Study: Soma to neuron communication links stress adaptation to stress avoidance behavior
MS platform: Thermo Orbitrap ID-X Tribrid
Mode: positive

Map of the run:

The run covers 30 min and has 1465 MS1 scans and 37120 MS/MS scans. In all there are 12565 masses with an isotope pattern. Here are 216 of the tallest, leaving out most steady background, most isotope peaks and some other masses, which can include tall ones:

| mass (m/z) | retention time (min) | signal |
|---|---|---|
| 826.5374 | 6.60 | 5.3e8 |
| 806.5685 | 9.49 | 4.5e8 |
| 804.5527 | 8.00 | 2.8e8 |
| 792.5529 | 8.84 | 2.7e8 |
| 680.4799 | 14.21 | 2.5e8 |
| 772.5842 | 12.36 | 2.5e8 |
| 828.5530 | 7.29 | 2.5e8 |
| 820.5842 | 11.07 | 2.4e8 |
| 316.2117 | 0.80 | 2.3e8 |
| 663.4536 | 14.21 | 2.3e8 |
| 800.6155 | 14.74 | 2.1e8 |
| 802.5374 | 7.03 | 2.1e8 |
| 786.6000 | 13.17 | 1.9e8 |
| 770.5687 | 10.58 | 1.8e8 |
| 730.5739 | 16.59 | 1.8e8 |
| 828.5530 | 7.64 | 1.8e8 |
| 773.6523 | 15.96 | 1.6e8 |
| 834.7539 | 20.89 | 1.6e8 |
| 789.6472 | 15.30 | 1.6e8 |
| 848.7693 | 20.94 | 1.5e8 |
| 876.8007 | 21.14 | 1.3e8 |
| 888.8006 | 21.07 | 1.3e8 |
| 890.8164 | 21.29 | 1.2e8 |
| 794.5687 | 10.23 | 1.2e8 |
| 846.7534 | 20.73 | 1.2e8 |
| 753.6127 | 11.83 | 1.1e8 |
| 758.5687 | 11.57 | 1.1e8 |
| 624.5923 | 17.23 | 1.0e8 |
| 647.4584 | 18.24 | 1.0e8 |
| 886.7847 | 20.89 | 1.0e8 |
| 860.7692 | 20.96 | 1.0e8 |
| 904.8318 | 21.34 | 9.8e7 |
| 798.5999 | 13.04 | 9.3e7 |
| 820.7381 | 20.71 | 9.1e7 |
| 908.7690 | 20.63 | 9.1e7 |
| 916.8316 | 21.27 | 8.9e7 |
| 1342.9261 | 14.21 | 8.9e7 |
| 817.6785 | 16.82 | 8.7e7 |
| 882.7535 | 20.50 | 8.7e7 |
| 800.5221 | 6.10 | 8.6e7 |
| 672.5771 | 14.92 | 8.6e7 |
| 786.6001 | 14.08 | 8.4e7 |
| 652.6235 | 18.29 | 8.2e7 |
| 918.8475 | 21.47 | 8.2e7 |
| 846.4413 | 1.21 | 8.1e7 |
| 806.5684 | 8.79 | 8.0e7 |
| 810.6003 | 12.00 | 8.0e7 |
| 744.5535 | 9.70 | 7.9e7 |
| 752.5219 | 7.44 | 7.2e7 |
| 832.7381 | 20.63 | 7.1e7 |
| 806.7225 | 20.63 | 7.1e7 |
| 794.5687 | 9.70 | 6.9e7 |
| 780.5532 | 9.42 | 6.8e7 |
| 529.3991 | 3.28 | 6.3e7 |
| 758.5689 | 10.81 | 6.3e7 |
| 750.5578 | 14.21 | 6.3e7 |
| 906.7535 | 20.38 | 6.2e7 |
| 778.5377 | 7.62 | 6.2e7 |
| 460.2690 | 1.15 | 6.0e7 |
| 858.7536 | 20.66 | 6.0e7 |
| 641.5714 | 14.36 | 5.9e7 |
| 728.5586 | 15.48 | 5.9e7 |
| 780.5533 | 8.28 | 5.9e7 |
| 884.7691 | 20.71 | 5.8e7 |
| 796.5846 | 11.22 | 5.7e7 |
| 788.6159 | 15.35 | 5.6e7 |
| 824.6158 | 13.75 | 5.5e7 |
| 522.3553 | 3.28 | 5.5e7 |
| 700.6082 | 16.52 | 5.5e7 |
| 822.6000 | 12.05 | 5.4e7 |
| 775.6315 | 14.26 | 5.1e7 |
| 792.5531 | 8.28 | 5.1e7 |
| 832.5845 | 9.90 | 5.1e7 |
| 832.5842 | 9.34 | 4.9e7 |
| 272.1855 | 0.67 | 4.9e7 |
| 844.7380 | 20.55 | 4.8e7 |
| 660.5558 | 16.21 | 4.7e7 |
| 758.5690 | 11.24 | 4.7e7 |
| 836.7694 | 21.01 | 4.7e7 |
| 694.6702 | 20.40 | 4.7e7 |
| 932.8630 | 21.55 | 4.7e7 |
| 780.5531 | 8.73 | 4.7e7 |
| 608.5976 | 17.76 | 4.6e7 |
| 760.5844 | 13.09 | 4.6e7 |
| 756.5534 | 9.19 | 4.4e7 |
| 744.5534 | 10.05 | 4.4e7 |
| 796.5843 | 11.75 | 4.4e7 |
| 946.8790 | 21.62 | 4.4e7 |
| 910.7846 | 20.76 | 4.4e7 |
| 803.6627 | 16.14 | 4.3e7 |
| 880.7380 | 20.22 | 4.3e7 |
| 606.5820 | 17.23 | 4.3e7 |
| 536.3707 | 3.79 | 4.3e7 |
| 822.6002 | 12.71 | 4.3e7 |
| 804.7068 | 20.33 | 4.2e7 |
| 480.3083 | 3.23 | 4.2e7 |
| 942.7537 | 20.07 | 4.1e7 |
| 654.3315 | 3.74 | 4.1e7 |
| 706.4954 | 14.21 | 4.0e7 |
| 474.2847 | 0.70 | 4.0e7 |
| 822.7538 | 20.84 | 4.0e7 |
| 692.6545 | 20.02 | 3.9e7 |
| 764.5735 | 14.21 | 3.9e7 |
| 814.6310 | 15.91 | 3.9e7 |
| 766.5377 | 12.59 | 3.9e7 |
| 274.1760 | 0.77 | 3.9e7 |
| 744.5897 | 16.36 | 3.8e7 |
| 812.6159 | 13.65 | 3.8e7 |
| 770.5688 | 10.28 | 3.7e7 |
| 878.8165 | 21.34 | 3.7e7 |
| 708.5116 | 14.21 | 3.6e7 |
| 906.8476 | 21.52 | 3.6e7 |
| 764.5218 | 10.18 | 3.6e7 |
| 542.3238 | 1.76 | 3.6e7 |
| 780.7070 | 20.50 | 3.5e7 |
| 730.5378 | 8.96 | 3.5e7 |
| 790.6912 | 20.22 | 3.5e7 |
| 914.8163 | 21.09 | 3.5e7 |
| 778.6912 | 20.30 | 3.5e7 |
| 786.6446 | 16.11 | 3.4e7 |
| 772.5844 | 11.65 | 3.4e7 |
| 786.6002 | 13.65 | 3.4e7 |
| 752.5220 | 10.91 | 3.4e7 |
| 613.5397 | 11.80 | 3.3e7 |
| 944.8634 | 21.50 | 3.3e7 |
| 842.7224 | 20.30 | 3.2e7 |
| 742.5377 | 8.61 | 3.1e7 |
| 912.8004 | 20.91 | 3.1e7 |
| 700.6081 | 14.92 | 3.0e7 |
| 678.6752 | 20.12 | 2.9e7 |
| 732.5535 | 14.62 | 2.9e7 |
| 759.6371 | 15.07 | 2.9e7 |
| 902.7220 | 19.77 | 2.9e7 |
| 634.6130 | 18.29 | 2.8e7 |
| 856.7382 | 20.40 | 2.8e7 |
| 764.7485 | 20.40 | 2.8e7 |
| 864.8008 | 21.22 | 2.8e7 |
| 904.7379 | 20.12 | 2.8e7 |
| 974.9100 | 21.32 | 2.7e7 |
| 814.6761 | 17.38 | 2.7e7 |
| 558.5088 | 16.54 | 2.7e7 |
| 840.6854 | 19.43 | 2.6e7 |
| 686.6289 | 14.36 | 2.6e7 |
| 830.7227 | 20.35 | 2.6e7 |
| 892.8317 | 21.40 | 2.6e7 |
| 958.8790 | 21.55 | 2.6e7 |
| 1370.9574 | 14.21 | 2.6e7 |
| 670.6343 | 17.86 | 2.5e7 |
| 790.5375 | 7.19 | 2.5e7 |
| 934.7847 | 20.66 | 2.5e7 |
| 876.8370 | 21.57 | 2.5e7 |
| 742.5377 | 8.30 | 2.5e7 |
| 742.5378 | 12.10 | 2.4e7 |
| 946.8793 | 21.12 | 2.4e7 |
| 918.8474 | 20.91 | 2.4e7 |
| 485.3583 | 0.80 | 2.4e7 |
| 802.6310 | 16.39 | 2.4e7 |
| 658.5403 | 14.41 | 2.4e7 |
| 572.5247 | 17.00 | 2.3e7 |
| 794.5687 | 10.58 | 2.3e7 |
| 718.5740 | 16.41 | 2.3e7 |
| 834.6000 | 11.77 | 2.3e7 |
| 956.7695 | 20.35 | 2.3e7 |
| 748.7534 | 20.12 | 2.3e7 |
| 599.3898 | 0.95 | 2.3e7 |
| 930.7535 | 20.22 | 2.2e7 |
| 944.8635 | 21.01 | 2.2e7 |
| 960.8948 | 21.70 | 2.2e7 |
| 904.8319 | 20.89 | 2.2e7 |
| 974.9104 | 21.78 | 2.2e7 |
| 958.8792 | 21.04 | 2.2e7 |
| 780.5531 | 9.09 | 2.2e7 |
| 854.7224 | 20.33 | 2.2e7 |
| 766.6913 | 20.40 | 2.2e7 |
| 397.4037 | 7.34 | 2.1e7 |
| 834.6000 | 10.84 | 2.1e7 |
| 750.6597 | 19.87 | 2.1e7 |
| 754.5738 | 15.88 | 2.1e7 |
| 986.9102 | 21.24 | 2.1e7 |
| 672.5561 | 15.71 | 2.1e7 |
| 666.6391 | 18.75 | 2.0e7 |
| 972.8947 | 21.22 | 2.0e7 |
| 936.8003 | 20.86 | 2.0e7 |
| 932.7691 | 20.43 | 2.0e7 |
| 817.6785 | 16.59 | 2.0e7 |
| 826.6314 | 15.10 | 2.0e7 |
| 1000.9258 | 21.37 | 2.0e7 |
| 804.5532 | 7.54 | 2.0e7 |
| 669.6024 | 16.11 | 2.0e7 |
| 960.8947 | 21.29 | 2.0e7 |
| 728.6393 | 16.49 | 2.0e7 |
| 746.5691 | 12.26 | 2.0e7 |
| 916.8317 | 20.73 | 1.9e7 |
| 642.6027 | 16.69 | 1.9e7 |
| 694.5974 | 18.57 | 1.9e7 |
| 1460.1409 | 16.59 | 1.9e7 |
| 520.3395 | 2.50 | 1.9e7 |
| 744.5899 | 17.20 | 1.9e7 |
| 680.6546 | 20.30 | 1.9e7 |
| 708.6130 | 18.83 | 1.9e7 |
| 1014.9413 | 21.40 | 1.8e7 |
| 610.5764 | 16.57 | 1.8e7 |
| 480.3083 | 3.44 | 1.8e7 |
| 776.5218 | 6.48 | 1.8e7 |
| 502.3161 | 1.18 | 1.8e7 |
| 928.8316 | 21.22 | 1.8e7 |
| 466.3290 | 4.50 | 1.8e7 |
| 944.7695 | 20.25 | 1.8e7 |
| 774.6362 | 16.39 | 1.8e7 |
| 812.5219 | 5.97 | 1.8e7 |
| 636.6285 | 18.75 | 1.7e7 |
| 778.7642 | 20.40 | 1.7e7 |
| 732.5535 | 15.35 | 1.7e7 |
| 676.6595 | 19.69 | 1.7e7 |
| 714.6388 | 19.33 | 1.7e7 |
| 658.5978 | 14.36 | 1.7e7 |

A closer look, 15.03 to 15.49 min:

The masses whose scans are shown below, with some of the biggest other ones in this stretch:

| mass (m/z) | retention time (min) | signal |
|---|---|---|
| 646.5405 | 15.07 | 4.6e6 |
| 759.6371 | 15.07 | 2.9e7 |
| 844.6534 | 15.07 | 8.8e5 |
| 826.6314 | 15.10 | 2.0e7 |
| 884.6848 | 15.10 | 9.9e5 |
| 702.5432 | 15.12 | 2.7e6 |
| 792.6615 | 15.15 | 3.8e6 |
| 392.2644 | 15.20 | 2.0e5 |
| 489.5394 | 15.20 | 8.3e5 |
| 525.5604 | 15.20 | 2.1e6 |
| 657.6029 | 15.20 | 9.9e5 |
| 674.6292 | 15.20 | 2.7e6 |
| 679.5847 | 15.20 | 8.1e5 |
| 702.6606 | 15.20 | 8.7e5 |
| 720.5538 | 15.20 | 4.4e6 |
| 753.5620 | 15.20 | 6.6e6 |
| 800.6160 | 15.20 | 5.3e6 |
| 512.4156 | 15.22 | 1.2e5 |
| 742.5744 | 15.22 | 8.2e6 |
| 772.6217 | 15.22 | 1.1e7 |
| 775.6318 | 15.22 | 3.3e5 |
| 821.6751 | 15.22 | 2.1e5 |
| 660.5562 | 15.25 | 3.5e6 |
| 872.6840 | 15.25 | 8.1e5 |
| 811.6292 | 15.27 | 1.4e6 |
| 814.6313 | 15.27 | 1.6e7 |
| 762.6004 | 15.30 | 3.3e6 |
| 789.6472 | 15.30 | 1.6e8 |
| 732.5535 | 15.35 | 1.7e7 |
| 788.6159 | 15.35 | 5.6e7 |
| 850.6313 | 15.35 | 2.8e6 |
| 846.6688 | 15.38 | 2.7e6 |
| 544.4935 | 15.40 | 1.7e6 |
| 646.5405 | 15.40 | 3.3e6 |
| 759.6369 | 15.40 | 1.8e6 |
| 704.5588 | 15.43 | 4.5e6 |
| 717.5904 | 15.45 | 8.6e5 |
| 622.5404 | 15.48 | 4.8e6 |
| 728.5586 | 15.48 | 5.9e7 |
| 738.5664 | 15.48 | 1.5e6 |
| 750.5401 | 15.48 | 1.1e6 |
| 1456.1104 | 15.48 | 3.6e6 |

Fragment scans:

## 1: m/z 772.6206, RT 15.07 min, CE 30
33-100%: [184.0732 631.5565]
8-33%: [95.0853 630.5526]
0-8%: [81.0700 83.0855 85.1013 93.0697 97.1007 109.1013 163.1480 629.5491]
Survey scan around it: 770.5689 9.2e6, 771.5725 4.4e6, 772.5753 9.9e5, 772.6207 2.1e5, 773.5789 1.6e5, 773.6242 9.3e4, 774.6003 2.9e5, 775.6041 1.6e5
Likely formula C44H86NO7P ([M+H]+, ion C44H87NO7P+). The spectrum may be mixed.
Peak formulas, by exact mass:
  629.5491 = C41H73O4+
  184.0732 = C5H15NO4P+
  163.1480 = C12H19+
  109.1013 = C8H13+
  97.1007 = C7H13+
  95.0853 = C7H11+
  93.0697 = C7H9+
  85.1013 = C6H13+
  83.0855 = C6H11+
  81.0700 = C6H9+

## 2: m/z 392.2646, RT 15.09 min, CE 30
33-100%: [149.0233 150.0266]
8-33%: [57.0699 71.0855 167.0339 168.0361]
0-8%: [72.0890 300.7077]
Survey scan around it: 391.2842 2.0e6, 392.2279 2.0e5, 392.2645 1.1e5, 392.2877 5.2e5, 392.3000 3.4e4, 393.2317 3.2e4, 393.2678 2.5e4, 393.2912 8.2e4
Best ion formula, uncertain: C19H38NO7+. This spectrum alone may not be enough to confirm it. The spectrum may be mixed.
Peak formulas, by exact mass:
  167.0339 = C8H7O4+
  149.0233 = C8H5O3+
  71.0855 = C5H11+
  57.0699 = C4H9+

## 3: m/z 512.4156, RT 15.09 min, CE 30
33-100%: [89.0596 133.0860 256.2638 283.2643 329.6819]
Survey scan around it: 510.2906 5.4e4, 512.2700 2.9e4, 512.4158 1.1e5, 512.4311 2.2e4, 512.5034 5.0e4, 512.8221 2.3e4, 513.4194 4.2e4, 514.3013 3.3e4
Best ion formula, uncertain: C26H58NO8+. Class: Organooxygen compounds. The spectrum may be mixed.
Peak formulas, by exact mass:
  256.2638 = C16H34NO+
  133.0860 = C6H13O3+
  89.0596 = C4H9O2+

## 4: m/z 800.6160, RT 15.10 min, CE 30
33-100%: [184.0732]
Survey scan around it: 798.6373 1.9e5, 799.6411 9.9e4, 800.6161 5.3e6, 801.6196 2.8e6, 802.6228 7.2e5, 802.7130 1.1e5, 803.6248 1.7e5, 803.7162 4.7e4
Likely formula C45H86NO8P ([M+H]+, ion C45H87NO8P+). Class: Glycerophospholipids.
Peak formulas, by exact mass:
  184.0732 = C5H15NO4P+

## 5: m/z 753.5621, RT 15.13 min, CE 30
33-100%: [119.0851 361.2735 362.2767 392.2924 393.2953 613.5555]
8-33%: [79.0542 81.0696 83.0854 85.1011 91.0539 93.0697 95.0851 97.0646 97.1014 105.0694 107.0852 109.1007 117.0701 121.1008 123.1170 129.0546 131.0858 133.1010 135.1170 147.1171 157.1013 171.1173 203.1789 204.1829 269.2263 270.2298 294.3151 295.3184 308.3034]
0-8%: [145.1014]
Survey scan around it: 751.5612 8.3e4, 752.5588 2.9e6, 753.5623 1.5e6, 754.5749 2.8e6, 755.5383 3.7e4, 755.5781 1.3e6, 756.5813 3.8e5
The ion is C43H79NO7P+. Class: Glycerophospholipids. What was isolated is the M+1 isotope of that ion.

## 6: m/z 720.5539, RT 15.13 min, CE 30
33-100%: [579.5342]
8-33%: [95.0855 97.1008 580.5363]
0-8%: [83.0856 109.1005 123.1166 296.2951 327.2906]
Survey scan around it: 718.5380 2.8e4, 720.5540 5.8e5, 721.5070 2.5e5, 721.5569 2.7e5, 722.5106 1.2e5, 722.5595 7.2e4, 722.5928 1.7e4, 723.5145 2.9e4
Fragments are those of a phosphatidylethanolamine. Mass fits PE 34:0, C39H78NO8P, as [M+H]+.
Peak formulas, by exact mass:
  579.5342 = C37H71O4+ loss of C2H8NO4P
  296.2951 = C19H38NO+
  123.1166 = C9H15+
  109.1005 = C8H13+
  97.1008 = C7H13+
  95.0855 = C7H11+
  83.0856 = C6H11+

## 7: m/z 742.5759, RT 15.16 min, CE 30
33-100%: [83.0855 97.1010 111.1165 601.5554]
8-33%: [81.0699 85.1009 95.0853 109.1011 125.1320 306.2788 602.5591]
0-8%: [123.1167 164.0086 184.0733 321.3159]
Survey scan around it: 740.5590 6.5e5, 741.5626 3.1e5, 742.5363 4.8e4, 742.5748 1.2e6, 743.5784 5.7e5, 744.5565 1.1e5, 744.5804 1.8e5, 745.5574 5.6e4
The ion is C42H81NO7P+. Class: Glycerophospholipids.
Peak formulas, by exact mass:
  601.5554 = C40H73O3+ loss of C2H8NO4P
  306.2788 = C20H36NO+
  184.0733 = C5H15NO4P+
  125.1320 = C9H17+
  123.1167 = C9H15+
  111.1165 = C8H15+
  109.1011 = C8H13+
  97.1010 = C7H13+
  95.0853 = C7H11+
  85.1009 = C6H13+
  83.0855 = C6H11+
  81.0699 = C6H9+

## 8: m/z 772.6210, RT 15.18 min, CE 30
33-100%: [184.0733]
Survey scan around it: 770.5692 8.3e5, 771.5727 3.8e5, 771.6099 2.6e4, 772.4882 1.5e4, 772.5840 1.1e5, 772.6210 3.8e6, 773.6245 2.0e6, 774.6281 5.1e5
ether phosphatidylcholine; PC O-36:2; C44H86NO7P; [M+H]+.
Peak formulas, by exact mass:
  184.0733 = C5H15NO4P+

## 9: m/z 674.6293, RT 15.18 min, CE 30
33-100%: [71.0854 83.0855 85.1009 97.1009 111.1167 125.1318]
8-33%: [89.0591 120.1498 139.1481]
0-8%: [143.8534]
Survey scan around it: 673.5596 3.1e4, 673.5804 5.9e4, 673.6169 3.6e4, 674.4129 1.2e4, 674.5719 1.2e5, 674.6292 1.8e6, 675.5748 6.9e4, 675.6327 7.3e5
The ion is C40H84NO6+. Another ion of the same compound would help confirm this.
Peak formulas, by exact mass:
  139.1481 = C10H19+
  125.1318 = C9H17+
  111.1167 = C8H15+
  97.1009 = C7H13+
  85.1009 = C6H13+
  83.0855 = C6H11+
  71.0854 = C5H11+

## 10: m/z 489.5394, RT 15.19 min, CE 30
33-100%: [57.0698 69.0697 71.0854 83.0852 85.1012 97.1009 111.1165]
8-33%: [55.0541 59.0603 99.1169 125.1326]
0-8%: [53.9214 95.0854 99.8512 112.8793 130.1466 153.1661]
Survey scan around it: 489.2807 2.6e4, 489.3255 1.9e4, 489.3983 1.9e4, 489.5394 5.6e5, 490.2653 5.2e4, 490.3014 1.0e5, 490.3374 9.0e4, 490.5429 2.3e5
Formula only (level 4): ion C35H69+; adduct uncertain.
Peak formulas, by exact mass:
  125.1326 = C9H17+
  111.1165 = C8H15+
  99.1169 = C7H15+
  97.1009 = C7H13+
  95.0854 = C7H11+
  85.1012 = C6H13+
  83.0852 = C6H11+
  71.0854 = C5H11+
  69.0697 = C5H9+
  57.0698 = C4H9+
  55.0541 = C4H7+

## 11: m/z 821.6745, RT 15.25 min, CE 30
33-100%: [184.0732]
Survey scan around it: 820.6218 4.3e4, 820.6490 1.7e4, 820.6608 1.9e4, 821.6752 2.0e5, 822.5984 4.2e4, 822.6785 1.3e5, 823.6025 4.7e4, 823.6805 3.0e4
The ion is C45H94N2O8P+.
Peak formulas, by exact mass:
  184.0732 = C5H15NO4P+

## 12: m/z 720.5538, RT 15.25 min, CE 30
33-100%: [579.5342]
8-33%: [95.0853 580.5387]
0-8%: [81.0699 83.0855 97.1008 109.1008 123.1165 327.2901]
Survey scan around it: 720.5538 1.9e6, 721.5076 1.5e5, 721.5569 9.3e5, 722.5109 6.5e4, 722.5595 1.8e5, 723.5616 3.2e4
Lipid: PE 34:0 (C39H78NO8P, [M+H]+).
Peak formulas, by exact mass:
  579.5342 = C37H71O4+ loss of C2H8NO4P
  123.1165 = C9H15+
  109.1008 = C8H13+
  97.1008 = C7H13+
  95.0853 = C7H11+
  83.0855 = C6H11+
  81.0699 = C6H9+

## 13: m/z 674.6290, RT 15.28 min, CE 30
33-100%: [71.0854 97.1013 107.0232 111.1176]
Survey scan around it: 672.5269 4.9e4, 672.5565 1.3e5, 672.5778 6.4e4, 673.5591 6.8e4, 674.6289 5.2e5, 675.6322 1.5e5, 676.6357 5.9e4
The ion is C40H84NO6+. Another ion of the same compound would help confirm this.
Peak formulas, by exact mass:
  111.1176 = C8H15+
  97.1013 = C7H13+
  71.0854 = C5H11+

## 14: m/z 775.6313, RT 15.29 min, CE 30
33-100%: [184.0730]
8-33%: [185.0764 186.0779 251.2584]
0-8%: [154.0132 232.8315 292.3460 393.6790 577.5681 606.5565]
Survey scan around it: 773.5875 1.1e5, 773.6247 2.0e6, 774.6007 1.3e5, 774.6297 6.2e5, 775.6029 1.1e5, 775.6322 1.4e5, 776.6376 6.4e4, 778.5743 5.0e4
The ion is C43H88N2O7P+.
Peak formulas, by exact mass:
  606.5565 = C35H77NO4P+ loss of C8H11NO3
  577.5681 = C42H73+
  184.0730 = C5H15NO4P+
  154.0132 = C6H4NO4+

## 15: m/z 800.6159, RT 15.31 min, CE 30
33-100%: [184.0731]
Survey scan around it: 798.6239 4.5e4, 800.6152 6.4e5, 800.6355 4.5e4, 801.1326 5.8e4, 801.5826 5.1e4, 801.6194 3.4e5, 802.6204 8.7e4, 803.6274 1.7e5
Likely formula C45H86NO8P ([M+H]+, ion C45H87NO8P+). Class: Glycerophospholipids.
Peak formulas, by exact mass:
  184.0731 = C5H15NO4P+

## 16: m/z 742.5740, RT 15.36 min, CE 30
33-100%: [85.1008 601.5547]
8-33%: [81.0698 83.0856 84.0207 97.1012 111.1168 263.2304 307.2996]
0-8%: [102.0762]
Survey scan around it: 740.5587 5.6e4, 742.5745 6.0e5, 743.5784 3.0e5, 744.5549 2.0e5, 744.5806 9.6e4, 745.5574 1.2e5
The ion is C42H81NO7P+. Class: Glycerophospholipids.
Peak formulas, by exact mass:
  601.5547 = C40H73O3+ loss of C2H8NO4P
  307.2996 = C21H39O+
  111.1168 = C8H15+
  97.1012 = C7H13+
  85.1008 = C6H13+
  83.0856 = C6H11+
  81.0698 = C6H9+

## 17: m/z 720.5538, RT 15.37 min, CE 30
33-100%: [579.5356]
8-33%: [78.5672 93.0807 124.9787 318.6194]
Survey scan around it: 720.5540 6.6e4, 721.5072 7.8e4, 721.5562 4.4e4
The ion is C39H79NO8P+.

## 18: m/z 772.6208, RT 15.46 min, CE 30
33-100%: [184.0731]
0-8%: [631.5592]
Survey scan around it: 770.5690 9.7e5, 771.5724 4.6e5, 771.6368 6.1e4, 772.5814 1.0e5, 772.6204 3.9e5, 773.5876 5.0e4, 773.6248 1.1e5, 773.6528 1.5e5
Level 3: PC O-36:2 | C44H86NO7P | [M+H]+.
Peak formulas, by exact mass:
  184.0731 = C5H15NO4P+

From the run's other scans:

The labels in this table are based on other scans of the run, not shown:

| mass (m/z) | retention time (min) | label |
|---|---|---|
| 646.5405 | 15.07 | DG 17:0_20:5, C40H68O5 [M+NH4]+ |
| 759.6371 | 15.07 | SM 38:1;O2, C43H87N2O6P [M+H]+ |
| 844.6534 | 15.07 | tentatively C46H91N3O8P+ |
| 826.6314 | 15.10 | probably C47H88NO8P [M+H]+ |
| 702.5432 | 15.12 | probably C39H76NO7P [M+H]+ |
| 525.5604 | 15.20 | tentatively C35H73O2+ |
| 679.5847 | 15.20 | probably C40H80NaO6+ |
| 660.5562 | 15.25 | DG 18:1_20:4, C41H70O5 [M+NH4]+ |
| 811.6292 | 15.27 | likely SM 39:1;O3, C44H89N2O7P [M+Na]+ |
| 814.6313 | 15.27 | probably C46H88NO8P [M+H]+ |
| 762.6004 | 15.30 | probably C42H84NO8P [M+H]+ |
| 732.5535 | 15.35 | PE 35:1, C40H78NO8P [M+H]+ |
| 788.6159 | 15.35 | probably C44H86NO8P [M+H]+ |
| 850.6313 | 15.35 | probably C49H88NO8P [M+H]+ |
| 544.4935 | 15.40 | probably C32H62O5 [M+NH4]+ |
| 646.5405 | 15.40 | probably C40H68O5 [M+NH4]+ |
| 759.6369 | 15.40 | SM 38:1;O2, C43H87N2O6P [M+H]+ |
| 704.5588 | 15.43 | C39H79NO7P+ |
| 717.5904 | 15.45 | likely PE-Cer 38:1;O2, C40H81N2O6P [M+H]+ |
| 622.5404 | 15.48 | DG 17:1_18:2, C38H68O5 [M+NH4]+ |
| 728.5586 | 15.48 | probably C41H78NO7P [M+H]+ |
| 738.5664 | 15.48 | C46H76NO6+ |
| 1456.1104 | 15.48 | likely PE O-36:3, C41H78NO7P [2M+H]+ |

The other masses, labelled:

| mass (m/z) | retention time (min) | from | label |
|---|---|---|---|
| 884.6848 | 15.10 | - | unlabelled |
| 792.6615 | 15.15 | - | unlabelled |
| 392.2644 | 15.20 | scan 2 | tentatively C19H38NO7+ (the spectrum may be mixed) |
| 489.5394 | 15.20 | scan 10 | C35H69+ |
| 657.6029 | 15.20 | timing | probably [M+H]+ of the molecule that gives 679.5847 (C40H80O6) |
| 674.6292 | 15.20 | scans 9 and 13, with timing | probably [M+NH4]+ of the molecule that gives 679.5847 (C40H80O6) |
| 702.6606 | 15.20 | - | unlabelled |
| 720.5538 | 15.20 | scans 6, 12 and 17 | PE 34:0, C39H78NO8P [M+H]+ |
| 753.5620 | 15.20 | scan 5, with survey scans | probably an isotope peak of 752.5585 |
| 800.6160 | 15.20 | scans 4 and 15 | probably C45H86NO8P [M+H]+ |
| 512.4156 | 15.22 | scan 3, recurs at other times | tentatively C26H58NO8+ (the spectrum may be mixed) (perhaps background, or a peak's tail) |
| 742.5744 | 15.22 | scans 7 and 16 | C42H81NO7P+ |
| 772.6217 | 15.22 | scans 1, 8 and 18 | PC O-36:2, C44H86NO7P [M+H]+ |
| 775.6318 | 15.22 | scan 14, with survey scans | probably an isotope peak of 772.6217, and not the ion that its scan alone suggests |
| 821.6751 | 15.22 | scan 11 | C45H94N2O8P+ |
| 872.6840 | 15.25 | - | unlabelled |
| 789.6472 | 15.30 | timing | probably [M+H]+ of the molecule that gives 811.6292 (likely SM 39:1;O3) |
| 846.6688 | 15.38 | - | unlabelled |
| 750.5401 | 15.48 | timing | probably [M+Na]+ of the molecule that gives 728.5586 (C41H78NO7P) |

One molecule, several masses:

- At 15.20 min, 3 masses probably come from one molecule, C40H80O6: 679.5847 [M+Na]+, 657.6029 [M+H]+ and 674.6292 [M+NH4]+.
- At 15.27 min, 2 masses probably come from one molecule, likely SM 39:1;O3 (C44H89N2O7P): 811.6292 [M+Na]+ and 789.6472 [M+H]+.
- At 15.48 min, 2 masses probably come from one molecule, C41H78NO7P: 728.5586 [M+H]+ and 750.5401 [M+Na]+.